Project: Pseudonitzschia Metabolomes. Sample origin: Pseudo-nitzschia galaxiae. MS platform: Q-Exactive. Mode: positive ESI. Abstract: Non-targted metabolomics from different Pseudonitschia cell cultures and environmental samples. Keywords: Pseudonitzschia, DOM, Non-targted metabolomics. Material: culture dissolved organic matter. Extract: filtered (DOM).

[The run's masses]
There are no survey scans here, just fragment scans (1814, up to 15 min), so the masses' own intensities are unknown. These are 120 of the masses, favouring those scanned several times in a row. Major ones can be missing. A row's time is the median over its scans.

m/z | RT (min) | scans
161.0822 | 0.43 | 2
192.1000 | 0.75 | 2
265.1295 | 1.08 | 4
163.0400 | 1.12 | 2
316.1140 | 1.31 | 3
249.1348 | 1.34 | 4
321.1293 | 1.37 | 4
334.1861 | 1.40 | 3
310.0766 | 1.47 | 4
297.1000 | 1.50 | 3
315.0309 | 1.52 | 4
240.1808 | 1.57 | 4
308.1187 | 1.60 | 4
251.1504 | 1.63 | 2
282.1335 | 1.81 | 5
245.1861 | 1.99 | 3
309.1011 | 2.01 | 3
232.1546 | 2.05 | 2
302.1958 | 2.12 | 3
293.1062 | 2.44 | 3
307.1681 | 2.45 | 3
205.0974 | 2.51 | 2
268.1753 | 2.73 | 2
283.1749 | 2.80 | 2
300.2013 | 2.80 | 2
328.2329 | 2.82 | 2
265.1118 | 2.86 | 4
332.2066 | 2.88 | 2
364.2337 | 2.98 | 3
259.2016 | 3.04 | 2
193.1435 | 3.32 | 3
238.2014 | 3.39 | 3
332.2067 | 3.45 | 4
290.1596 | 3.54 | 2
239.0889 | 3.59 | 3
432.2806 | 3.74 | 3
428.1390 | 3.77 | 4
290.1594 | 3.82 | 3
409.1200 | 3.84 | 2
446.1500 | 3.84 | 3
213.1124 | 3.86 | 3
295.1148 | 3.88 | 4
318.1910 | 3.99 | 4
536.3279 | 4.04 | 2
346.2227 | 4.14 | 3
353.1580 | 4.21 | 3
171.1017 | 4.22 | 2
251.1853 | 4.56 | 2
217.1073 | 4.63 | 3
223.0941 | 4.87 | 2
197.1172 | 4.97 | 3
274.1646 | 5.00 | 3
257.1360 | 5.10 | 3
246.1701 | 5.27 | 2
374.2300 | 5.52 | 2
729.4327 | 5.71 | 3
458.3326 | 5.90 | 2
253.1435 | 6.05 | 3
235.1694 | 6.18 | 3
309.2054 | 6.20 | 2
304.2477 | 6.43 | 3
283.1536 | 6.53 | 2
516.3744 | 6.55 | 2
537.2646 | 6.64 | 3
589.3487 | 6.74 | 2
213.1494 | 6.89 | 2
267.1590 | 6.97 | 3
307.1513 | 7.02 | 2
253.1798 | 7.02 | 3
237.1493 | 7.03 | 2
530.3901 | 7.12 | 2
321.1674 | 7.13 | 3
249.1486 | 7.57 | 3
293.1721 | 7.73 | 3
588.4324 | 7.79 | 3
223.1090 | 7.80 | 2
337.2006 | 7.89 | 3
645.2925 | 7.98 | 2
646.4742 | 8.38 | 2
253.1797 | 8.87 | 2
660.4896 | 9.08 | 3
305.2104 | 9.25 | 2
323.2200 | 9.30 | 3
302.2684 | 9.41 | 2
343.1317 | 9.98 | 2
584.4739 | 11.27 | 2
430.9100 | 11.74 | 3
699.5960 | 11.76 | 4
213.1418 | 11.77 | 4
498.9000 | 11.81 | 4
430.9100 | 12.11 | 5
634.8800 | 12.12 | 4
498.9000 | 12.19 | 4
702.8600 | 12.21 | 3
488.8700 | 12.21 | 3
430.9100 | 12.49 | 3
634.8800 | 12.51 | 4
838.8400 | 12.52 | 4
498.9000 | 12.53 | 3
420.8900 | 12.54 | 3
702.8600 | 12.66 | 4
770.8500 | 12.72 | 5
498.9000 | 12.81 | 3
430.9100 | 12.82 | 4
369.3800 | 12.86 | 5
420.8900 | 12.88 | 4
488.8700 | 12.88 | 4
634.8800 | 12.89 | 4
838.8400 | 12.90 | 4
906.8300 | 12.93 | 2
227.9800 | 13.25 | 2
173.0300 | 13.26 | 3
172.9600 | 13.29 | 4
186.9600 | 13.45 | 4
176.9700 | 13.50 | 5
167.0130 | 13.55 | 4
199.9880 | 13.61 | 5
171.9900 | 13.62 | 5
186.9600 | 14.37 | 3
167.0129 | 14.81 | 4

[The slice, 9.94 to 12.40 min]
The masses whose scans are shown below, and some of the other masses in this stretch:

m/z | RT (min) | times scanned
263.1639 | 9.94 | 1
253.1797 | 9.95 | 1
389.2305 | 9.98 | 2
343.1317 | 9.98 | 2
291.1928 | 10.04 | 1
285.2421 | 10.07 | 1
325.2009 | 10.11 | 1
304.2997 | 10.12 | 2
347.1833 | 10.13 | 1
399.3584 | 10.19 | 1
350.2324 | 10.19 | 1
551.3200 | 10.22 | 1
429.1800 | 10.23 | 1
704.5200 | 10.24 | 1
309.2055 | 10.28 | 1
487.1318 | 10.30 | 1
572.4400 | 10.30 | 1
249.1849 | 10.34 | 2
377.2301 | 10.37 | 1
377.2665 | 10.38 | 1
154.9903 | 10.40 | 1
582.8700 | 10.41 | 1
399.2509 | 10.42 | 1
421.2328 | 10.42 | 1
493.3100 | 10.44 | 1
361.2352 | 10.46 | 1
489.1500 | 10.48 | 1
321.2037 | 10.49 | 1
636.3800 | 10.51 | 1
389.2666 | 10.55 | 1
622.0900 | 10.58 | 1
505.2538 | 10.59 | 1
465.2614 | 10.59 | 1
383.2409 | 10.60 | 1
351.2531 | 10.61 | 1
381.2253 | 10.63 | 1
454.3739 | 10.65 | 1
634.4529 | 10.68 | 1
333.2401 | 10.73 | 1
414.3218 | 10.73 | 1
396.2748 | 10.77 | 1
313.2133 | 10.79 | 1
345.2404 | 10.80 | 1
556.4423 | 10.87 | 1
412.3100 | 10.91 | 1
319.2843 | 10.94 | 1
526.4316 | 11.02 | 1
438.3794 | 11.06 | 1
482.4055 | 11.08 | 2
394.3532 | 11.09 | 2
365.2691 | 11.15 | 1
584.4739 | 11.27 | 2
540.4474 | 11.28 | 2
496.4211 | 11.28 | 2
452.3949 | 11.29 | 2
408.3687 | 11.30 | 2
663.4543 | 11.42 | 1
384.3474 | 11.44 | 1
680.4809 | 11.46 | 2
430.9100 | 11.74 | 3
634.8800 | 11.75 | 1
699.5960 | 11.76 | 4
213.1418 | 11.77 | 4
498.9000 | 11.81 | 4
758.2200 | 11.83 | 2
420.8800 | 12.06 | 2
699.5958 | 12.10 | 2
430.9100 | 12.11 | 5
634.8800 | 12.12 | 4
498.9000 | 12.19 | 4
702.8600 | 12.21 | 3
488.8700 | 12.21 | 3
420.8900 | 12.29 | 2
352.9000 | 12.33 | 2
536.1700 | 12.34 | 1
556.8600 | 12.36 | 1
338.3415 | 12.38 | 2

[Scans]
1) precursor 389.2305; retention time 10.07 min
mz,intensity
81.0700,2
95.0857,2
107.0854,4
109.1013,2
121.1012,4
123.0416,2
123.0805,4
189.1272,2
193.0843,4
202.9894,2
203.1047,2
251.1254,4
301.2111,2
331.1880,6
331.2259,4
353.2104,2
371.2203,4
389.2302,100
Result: Likely formula C21H34O5 ([M+Na]+, ion C21H34NaO5+). Confidence 0.76.
Peak assignments:
81.0700 C6H9+
95.0857 C7H11+
107.0854 C8H11+
109.1013 C8H13+
121.1012 C9H13+
123.0416 C5H8NaO2+
123.0805 C8H11O+
189.1272 C13H17O+
193.0843 C9H14NaO3+ (loss of C12H20O2)
203.1047 C11H16NaO2+ (loss of C10H18O3)
251.1254 C12H20NaO4+ (loss of C9H14O)
331.1880 C18H28NaO4+ (loss of C3H6O)
371.2203 C21H32NaO4+ (loss of H2O)
389.2302 precursor
Chance of each structure for C21H34O5 [M+Na]+:
Betaenone A, CCC(C)C1C2(C)C(=O)C(=CO)C(O)(C3CC(C)(O)CC(C)C32)C1(C)O, p=0.10
not listed, p=0.90

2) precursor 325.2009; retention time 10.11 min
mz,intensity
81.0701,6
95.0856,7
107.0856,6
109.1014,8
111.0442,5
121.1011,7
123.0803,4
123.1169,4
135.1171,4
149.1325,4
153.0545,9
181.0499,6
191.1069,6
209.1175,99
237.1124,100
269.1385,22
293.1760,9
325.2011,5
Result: Likely formula C18H28O5 ([M+H]+, ion C18H29O5+). Confidence 0.81.
Peak assignments:
81.0701 C6H9+
95.0856 C7H11+
107.0856 C8H11+
109.1014 C8H13+
111.0442 C6H7O2+
121.1011 C9H13+
123.1169 C9H15+
135.1171 C10H15+ (loss of C8H14O5)
153.0545 C8H9O3+ (loss of C10H20O2)
181.0499 C9H9O4+ (loss of C9H20O)
191.1069 C12H15O2+ (loss of C6H14O3)
209.1175 C12H17O3+ (loss of C6H12O2)
237.1124 C13H17O4+ (loss of C5H12O)
269.1385 C14H21O5+ (loss of C4H8)
293.1760 C17H25O4+ (loss of CH4O)
325.2011 precursor

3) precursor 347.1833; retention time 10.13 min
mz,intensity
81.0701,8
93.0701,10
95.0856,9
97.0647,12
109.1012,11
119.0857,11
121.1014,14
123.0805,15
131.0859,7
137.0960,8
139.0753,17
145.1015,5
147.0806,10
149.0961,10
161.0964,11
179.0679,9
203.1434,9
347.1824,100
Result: Elutes with scan 2, and the two masses fit one molecule, C18H28O5, as [M+H]+ there and [M+Na]+ here. So this ion is probably C18H28NaO5+.
Peak assignments:
81.0701 C6H9+
93.0701 C7H9+
95.0856 C7H11+
97.0647 C6H9O+
109.1012 C8H13+
119.0857 C9H11+
121.1014 C9H13+
123.0805 C8H11O+
131.0859 C10H11+
137.0960 C9H13O+
139.0753 C8H11O2+
145.1015 C11H13+
147.0806 C10H11O+
149.0961 C10H13O+ (loss of C8H15NaO4)
161.0964 C11H13O+ (loss of C7H15NaO4)
179.0679 C8H12NaO3+ (loss of C10H16O2)
203.1434 C14H19O+ (loss of C4H9NaO4)
347.1824 precursor

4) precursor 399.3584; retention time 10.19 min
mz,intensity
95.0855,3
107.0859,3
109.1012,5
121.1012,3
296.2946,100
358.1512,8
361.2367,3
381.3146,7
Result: [M+H]+ of C23H46N2O3; probably pendecamaine, CCCCCCCCCCCCCCCC(=O)NCCC[N+](C)(C)CC(=O)[O-] or a near isomer. Confidence 0.79.
Peak assignments:
109.1012 C8H13+
296.2946 C19H38NO+ (loss of C4H9NO2)

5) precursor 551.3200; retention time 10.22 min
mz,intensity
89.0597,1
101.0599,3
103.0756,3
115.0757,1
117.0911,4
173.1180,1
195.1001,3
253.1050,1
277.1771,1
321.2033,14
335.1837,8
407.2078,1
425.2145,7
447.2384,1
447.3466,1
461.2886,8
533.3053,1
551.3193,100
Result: Best ion formula, uncertain: C28H48NaO9+. Confidence 0.51.
Peak assignments:
89.0597 C4H9O2+
101.0599 C5H9O2+
103.0756 C5H11O2+
115.0757 C6H11O2+
117.0911 C6H13O2+
173.1180 C9H17O3+
195.1001 C9H16NaO3+
253.1050 C11H18NaO5+
277.1771 C15H26NaO3+
321.2033 C17H30NaO4+
335.1837 C17H28NaO5+
425.2145 C20H34NaO8+ (loss of C8H14O)
551.3193 precursor

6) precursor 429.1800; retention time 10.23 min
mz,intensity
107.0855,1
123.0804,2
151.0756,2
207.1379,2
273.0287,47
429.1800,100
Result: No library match. Formula candidates: C18H29N4O6S+, score 0.15. Small ions: 123.0804 C8H11O+.

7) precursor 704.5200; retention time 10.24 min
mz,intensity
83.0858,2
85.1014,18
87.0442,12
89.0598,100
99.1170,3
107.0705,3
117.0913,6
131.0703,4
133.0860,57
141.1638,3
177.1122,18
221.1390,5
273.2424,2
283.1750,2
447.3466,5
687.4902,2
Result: [M+NH4]+ of C34H70O13; a weak lead is CCCCCCCCCCOCCOCCOCCOCCOCCOCCOCCOCCOCCOCCOCCOCCO or something close to it. Confidence 0.54.
Peak assignments:
85.1014 C6H13+
87.0442 C4H7O2+
89.0598 C4H9O2+
117.0913 C6H13O2+
133.0860 C6H13O3+
177.1122 C8H17O4+
221.1390 C10H21O5+

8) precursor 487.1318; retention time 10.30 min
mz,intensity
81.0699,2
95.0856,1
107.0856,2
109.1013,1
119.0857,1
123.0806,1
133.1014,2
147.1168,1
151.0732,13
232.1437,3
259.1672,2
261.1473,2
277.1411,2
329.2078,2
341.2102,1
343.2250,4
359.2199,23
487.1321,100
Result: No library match. No confident formula. Small ions: 133.1014 C10H13+, 123.0806 C8H11O+, 109.1013 C8H13+, 107.0856 C8H11+, 95.0856 C7H11+, 81.0699 C6H9+.

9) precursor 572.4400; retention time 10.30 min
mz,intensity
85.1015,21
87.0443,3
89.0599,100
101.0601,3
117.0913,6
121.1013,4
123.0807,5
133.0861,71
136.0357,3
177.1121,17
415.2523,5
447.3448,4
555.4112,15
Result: [M+NH4]+ of C28H58O10; a weak lead is CCCCCCCCCCOCCOCCOCCOCCOCCOCCOCCOCCOCCO or something close to it. Confidence 0.50.
Peak assignments:
85.1015 C6H13+
89.0599 C4H9O2+
117.0913 C6H13O2+
123.0807 C8H11O+
133.0861 C6H13O3+
177.1121 C8H17O4+
555.4112 C28H59O10+ (loss of NH3)

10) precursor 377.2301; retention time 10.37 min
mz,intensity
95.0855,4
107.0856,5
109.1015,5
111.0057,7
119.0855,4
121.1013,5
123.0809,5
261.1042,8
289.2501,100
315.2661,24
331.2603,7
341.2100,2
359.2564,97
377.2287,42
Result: Best ion formula, uncertain: C20H34NaO5+.

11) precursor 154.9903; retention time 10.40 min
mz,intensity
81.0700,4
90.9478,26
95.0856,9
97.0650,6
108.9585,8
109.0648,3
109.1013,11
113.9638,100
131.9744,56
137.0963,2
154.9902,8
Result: Probably not a sample metabolite as such: iron adduct ion, FeC4H7N2O+. Confidence 0.92.

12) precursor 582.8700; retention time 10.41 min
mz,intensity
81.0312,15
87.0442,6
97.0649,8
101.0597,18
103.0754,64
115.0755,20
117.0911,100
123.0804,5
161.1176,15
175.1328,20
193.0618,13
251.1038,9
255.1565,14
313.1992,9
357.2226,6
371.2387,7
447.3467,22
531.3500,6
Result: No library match. No confident formula. Small ions: 161.1176 C8H17O3+, 123.0804 C8H11O+, 117.0911 C6H13O2+, 115.0755 C6H11O2+, 103.0754 C5H11O2+, 101.0597 C5H9O2+, 97.0649 C6H9O+, 87.0442 C4H7O2+.

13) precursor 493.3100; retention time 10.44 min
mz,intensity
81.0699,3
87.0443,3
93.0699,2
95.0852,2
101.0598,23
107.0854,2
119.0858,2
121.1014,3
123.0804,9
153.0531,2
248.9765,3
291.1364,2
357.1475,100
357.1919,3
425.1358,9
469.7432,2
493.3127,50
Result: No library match. No confident formula. Small ions: 123.0804 C8H11O+, 101.0598 C5H9O2+.

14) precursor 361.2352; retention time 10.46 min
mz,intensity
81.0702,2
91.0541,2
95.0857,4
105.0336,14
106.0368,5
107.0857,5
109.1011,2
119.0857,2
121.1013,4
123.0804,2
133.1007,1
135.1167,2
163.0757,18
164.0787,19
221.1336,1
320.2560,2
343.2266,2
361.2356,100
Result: Best ion formula, uncertain: C20H34NaO4+. Confidence 0.73.
Peak assignments:
81.0702 C6H9+
91.0541 C7H7+
95.0857 C7H11+
105.0336 C7H5O+
107.0857 C8H11+
109.1011 C8H13+
119.0857 C9H11+
121.1013 C9H13+
123.0804 C8H11O+
133.1007 C10H13+
135.1167 C10H15+
163.0757 C10H11O2+
361.2356 precursor

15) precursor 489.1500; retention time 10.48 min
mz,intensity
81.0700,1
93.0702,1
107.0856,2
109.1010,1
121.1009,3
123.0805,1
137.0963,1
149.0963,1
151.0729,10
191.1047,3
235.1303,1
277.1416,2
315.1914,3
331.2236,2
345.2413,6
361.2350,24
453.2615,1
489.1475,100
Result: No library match. No confident formula. Small ions: 149.0963 C10H13O+, 137.0963 C9H13O+, 123.0805 C8H11O+, 121.1009 C9H13+, 109.1010 C8H13+, 107.0856 C8H11+, 93.0702 C7H9+, 81.0700 C6H9+.

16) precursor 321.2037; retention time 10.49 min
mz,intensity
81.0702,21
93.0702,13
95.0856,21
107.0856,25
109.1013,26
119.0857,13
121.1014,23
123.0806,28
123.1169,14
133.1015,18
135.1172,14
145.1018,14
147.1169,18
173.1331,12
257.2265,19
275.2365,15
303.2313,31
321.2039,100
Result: Best ion formula, uncertain: C17H30NaO4+. Another ion of the same compound would help confirm this. Confidence 0.87.
Peak assignments:
81.0702 C6H9+
93.0702 C7H9+
95.0856 C7H11+
107.0856 C8H11+
109.1013 C8H13+
119.0857 C9H11+
121.1014 C9H13+
123.0806 C8H11O+ (loss of C9H19NaO3)
123.1169 C9H15+ (loss of C8H15NaO4)
133.1015 C10H13+
135.1172 C10H15+ (loss of C7H15NaO4)
145.1018 C11H13+
147.1169 C11H15+
173.1331 C13H17+
321.2039 precursor

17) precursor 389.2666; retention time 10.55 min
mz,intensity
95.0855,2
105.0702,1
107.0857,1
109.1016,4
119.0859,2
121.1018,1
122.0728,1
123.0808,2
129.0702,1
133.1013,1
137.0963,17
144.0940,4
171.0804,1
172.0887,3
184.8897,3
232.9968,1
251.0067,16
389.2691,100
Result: Best ion formula, uncertain: C24H37O4+. Confidence 0.66.
Peak assignments:
95.0855 C7H11+
105.0702 C8H9+
107.0857 C8H11+
109.1016 C8H13+
119.0859 C9H11+
121.1018 C9H13+
123.0808 C8H11O+
129.0702 C10H9+
133.1013 C10H13+
137.0963 C9H13O+
144.0940 C11H12+•
171.0804 C12H11O+
172.0887 C12H12O+•
389.2691 precursor

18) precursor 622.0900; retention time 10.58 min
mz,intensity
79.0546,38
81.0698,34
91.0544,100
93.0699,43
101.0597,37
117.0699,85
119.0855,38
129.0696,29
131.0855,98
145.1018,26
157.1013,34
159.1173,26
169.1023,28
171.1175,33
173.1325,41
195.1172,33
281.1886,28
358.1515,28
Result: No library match. No confident formula. Small ions: 173.1325 C13H17+, 171.1175 C13H15+, 159.1173 C12H15+, 157.1013 C12H13+, 145.1018 C11H13+, 131.0855 C10H11+, 129.0696 C10H9+, 119.0855 C9H11+, 117.0699 C9H9+, 101.0597 C5H9O2+, 93.0699 C7H9+, 91.0544 C7H7+, 81.0698 C6H9+, 79.0546 C6H7+. Often a marker: 91.0544 (benzyl or tropylium); isomers are possible.

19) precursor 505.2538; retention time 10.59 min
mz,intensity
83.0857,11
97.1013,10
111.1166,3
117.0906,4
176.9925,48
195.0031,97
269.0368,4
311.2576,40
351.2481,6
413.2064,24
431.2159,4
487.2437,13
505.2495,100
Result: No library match. Formula candidates: C22H43NaO9P+, score 0.75. Top candidate: [M+Na]+ of C22H43O9P. Assuming C22H43NaO9P+: assigned product ions: 487.2437 C22H41NaO8P+, 431.2159 C19H37NaO7P+, 413.2064 C19H35NaO6P+, 311.2576 C19H35O3+, 195.0031 C3H9NaO6P+, 176.9925 C3H7NaO5P+, 97.1013 C7H13+, 83.0857 C6H11+. Mass differences fit H2O to 487.2437.

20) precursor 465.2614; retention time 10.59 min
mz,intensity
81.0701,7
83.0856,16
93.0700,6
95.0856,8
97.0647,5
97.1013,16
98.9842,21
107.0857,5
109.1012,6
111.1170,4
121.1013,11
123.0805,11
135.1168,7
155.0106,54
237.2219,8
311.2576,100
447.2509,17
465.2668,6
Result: Best ion formula, uncertain: C22H42O8P+. Confidence 0.81.
Peak assignments:
81.0701 C6H9+
83.0856 C6H11+
93.0700 C7H9+
95.0856 C7H11+
97.0647 C6H9O+
97.1013 C7H13+
98.9842 H4O4P+
107.0857 C8H11+
109.1012 C8H13+
111.1170 C8H15+
121.1013 C9H13+
123.0805 C8H11O+
135.1168 C10H15+
155.0106 C3H8O5P+
237.2219 C16H29O+
311.2576 C19H35O3+ (loss of C3H7O5P)
447.2509 C22H40O7P+ (loss of H2O)
465.2668 precursor

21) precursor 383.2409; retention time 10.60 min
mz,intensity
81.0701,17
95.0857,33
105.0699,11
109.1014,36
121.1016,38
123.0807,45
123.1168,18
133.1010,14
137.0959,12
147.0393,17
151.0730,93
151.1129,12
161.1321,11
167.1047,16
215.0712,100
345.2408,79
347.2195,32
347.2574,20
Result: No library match. No confident formula. Mass differences fit 2 H2O to 347.2195. Small ions: 161.1321 C12H17+, 133.1010 C10H13+, 123.1168 C9H15+, 123.0807 C8H11O+, 121.1016 C9H13+, 109.1014 C8H13+, 105.0699 C8H9+, 95.0857 C7H11+, 81.0701 C6H9+.

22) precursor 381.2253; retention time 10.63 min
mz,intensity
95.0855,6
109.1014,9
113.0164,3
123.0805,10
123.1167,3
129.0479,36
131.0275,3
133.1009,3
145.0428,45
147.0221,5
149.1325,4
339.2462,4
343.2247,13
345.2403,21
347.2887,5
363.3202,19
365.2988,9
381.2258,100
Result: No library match. No confident formula. Small ions: 149.1325 C11H17+, 133.1009 C10H13+, 123.1167 C9H15+, 123.0805 C8H11O+, 109.1014 C8H13+, 95.0855 C7H11+.

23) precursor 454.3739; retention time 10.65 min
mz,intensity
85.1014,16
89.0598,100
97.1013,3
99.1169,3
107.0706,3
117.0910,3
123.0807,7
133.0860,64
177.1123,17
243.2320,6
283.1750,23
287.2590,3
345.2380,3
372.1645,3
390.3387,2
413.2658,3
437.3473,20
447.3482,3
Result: [M+NH4]+ of C23H48O7; a weak lead is CCCCCCCCCCCOCCOCCOCCOCCOCCOCCO or something close to it. Confidence 0.66.
Peak assignments:
85.1014 C6H13+
89.0598 C4H9O2+
123.0807 C8H11O+
133.0860 C6H13O3+
177.1123 C8H17O4+
243.2320 C15H31O2+
283.1750 C12H27O7+ (loss of C11H25N)
437.3473 C23H49O7+ (loss of NH3)

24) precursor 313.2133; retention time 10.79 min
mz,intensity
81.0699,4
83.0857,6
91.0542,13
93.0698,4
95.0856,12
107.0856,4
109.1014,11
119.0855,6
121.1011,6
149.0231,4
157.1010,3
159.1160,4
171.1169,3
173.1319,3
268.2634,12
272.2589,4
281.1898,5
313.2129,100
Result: Likely formula C19H30O2 ([M+Na]+, ion C19H30NaO2+). Another ion of the same compound would help confirm this. Confidence 0.76.
Peak assignments:
81.0699 C6H9+
83.0857 C6H11+
91.0542 C7H7+
93.0698 C7H9+
95.0856 C7H11+
107.0856 C8H11+
109.1014 C8H13+
119.0855 C9H11+ (loss of C10H19NaO2)
121.1011 C9H13+ (loss of C10H17NaO2)
157.1010 C12H13+
159.1160 C12H15+ (loss of C7H15NaO2)
171.1169 C13H15+
173.1319 C13H17+ (loss of C6H13NaO2)
313.2129 precursor

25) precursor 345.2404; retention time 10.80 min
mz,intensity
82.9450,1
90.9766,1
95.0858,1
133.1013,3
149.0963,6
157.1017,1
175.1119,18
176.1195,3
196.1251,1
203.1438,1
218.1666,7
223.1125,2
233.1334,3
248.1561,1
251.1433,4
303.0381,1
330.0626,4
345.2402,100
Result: Best ion formula, uncertain: C20H34NaO3+. Confidence 0.60.
Peak assignments:
95.0858 C7H11+
133.1013 C10H13+
149.0963 C10H13O+ (loss of C10H21NaO2)
157.1017 C12H13+
175.1119 C12H15O+
176.1195 C12H16O+•
203.1438 C14H19O+
218.1666 C15H22O+•
345.2402 precursor
Chance of each structure for C20H34O3 [M+Na]+:
CC1(C)C(O)CCC2(C)C3CCC4CC3(CCC12)CC4(O)CO, p=0.20
Atisane-3beta,16alpha,17-triol, CC1(C)C(O)CCC2(C)C3CC4CCC3(CCC12)CC4(O)CO, p=0.07
CC1(C)CCCC2(C)C1C(O)CC13CC(CCC12)C(O)(CO)C3, p=0.04
not listed, p=0.69

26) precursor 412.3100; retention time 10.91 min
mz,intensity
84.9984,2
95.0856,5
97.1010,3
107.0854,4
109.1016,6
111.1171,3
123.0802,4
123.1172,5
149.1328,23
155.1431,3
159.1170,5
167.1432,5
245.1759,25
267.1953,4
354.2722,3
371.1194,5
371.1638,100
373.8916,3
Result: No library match. No confident formula. Small ions: 167.1432 C11H19O+, 159.1170 C12H15+, 149.1328 C11H17+, 109.1016 C8H13+, 95.0856 C7H11+.

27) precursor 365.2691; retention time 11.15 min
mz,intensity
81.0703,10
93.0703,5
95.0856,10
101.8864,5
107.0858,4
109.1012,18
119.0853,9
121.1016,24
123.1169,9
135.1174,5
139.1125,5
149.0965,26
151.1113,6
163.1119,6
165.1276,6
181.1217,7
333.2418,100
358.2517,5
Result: Likely formula C22H36O4 ([M+H]+, ion C22H37O4+). Confidence 0.72.
Peak assignments:
81.0703 C6H9+
93.0703 C7H9+
95.0856 C7H11+
107.0858 C8H11+
109.1012 C8H13+
119.0853 C9H11+
121.1016 C9H13+
123.1169 C9H15+
135.1174 C10H15+
139.1125 C9H15O+
149.0965 C10H13O+
151.1113 C10H15O+
163.1119 C11H15O+
165.1276 C11H17O+
181.1217 C11H17O2+ (loss of C11H20O2)
333.2418 C21H33O3+ (loss of CH4O)

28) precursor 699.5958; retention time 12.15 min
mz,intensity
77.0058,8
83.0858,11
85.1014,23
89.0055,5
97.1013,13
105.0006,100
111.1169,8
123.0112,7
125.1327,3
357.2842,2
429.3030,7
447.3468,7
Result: Best ion formula, uncertain: C42H83O5S+. Confidence 0.58.
Peak assignments:
77.0058 C2H5OS+
83.0858 C6H11+
85.1014 C6H13+
89.0055 C3H5OS+
97.1013 C7H13+
105.0006 C3H5O2S+
111.1169 C8H15+
123.0112 C3H7O3S+
429.3030 C24H45O4S+
Chance of each structure for C42H82O5S [M+H]+:
octadecyl 3-(3-octadecoxy-3-oxopropyl)sulfinylpropanoate, CCCCCCCCCCCCCCCCCCOC(=O)CCS(=O)CCC(=O)OCCCCCCCCCCCCCCCCCC, p=0.23
CC(C)CCCCCCCCCCCCCCCOC(=O)CC[S+]([O-])CCC(=O)OCCCCCCCCCCCCCCCC(C)C (in silico), p=0.03
not listed, p=0.74

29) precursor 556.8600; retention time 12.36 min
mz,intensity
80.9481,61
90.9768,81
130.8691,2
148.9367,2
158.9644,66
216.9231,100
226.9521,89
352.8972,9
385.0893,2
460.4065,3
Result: Likely inorganic or metal-containing ion. Confidence 0.80.

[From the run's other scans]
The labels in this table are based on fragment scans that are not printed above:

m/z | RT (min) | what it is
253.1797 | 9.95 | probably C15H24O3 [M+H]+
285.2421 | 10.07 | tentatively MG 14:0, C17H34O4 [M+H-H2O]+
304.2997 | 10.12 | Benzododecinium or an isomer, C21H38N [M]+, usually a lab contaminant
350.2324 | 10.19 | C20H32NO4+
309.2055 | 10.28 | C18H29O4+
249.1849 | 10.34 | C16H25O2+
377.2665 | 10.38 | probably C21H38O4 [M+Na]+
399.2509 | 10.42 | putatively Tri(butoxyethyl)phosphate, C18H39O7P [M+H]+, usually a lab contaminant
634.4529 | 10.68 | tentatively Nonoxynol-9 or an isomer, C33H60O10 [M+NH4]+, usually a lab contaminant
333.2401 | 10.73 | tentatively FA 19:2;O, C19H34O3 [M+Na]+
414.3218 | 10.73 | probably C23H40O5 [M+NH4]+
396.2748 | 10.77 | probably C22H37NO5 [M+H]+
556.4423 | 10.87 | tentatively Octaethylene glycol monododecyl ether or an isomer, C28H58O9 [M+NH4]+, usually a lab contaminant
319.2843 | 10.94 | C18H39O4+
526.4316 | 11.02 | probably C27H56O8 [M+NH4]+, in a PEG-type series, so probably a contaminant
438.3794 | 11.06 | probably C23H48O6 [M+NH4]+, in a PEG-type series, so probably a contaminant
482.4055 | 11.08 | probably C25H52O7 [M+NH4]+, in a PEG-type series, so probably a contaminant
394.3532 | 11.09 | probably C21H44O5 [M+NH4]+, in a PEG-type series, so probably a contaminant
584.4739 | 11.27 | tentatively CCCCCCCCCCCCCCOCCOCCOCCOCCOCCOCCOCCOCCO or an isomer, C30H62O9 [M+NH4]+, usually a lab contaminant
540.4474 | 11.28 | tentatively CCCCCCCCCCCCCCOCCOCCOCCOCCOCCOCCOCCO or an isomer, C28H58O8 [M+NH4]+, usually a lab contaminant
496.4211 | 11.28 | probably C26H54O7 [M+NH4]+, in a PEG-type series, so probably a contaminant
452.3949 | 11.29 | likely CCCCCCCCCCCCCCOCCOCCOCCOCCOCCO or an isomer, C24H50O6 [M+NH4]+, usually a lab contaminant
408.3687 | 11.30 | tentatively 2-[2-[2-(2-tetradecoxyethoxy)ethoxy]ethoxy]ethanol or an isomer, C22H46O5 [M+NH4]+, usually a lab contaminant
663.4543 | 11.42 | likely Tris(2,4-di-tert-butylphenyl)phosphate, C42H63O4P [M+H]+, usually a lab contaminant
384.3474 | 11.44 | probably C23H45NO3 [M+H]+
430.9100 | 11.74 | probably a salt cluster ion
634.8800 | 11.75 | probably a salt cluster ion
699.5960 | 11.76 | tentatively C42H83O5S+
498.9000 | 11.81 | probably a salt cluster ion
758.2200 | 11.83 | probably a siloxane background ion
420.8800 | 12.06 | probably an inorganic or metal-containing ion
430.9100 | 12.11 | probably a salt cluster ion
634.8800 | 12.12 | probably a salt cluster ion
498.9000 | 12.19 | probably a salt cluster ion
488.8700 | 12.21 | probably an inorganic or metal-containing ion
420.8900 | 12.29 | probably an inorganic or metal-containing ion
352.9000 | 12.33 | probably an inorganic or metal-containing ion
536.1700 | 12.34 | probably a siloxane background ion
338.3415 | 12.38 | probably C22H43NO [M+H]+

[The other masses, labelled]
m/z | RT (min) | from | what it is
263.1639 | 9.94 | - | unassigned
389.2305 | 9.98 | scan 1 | probably C21H34O5 [M+Na]+
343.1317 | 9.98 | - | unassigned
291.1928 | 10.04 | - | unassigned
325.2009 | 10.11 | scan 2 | probably C18H28O5 [M+H]+
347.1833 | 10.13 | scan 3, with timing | probably [M+Na]+ of the molecule that gives 325.2009 (C18H28O5)
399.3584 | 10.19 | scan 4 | likely pendecamaine or an isomer, C23H46N2O3 [M+H]+, usually a lab contaminant
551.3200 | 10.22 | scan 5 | tentatively C28H48NaO9+
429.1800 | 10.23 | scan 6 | unassigned
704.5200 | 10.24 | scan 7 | tentatively CCCCCCCCCCOCCOCCOCCOCCOCCOCCOCCOCCOCCOCCOCCOCCO or an isomer, C34H70O13 [M+NH4]+, usually a lab contaminant
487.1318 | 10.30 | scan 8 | unassigned
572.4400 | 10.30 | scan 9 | tentatively CCCCCCCCCCOCCOCCOCCOCCOCCOCCOCCOCCOCCO or an isomer, C28H58O10 [M+NH4]+, usually a lab contaminant
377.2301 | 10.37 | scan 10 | tentatively C20H34NaO5+
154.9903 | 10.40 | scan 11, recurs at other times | probably an iron adduct ion (perhaps background, or a peak's tail)
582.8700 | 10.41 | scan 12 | unassigned
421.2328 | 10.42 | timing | probably [M+Na]+ of the molecule that gives 399.2509 (putatively Tri(butoxyethyl)phosphate), usually a lab contaminant
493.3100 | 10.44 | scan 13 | unassigned
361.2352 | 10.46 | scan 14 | tentatively C20H34NaO4+
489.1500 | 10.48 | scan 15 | unassigned
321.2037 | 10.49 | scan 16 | tentatively C17H30NaO4+
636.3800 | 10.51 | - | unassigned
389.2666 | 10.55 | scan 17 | tentatively C24H37O4+
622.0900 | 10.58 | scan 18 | unassigned
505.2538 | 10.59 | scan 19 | unassigned
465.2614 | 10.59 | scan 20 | tentatively C22H42O8P+
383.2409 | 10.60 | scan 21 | unassigned
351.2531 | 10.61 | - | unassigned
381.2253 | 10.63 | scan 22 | unassigned
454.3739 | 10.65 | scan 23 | tentatively CCCCCCCCCCCOCCOCCOCCOCCOCCOCCO or an isomer, C23H48O7 [M+NH4]+, usually a lab contaminant
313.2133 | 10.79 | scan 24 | probably C19H30O2 [M+Na]+
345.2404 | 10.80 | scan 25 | tentatively C20H34NaO3+
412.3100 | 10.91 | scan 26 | unassigned
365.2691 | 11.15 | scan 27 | probably C22H36O4 [M+H]+
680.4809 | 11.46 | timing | probably [M+NH4]+ of the molecule that gives 663.4543 (likely Tris(2,4-di-tert-butylphenyl)phosphate), usually a lab contaminant
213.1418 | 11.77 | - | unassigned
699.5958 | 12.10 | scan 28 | tentatively C42H83O5S+
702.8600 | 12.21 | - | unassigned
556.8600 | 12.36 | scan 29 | probably an inorganic or metal-containing ion

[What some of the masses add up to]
- At 10.11 min, 2 masses probably come from one molecule, C18H28O5: 325.2009 [M+H]+ and 347.1833 [M+Na]+.
- At 10.42 min, 2 masses probably come from one molecule, putatively Tri(butoxyethyl)phosphate (C18H39O7P), usually a lab contaminant: 399.2509 [M+H]+ and 421.2328 [M+Na]+.
- At 11.42 min, 2 masses probably come from one molecule, likely Tris(2,4-di-tert-butylphenyl)phosphate (C42H63O4P), usually a lab contaminant: 663.4543 [M+H]+ and 680.4809 [M+NH4]+.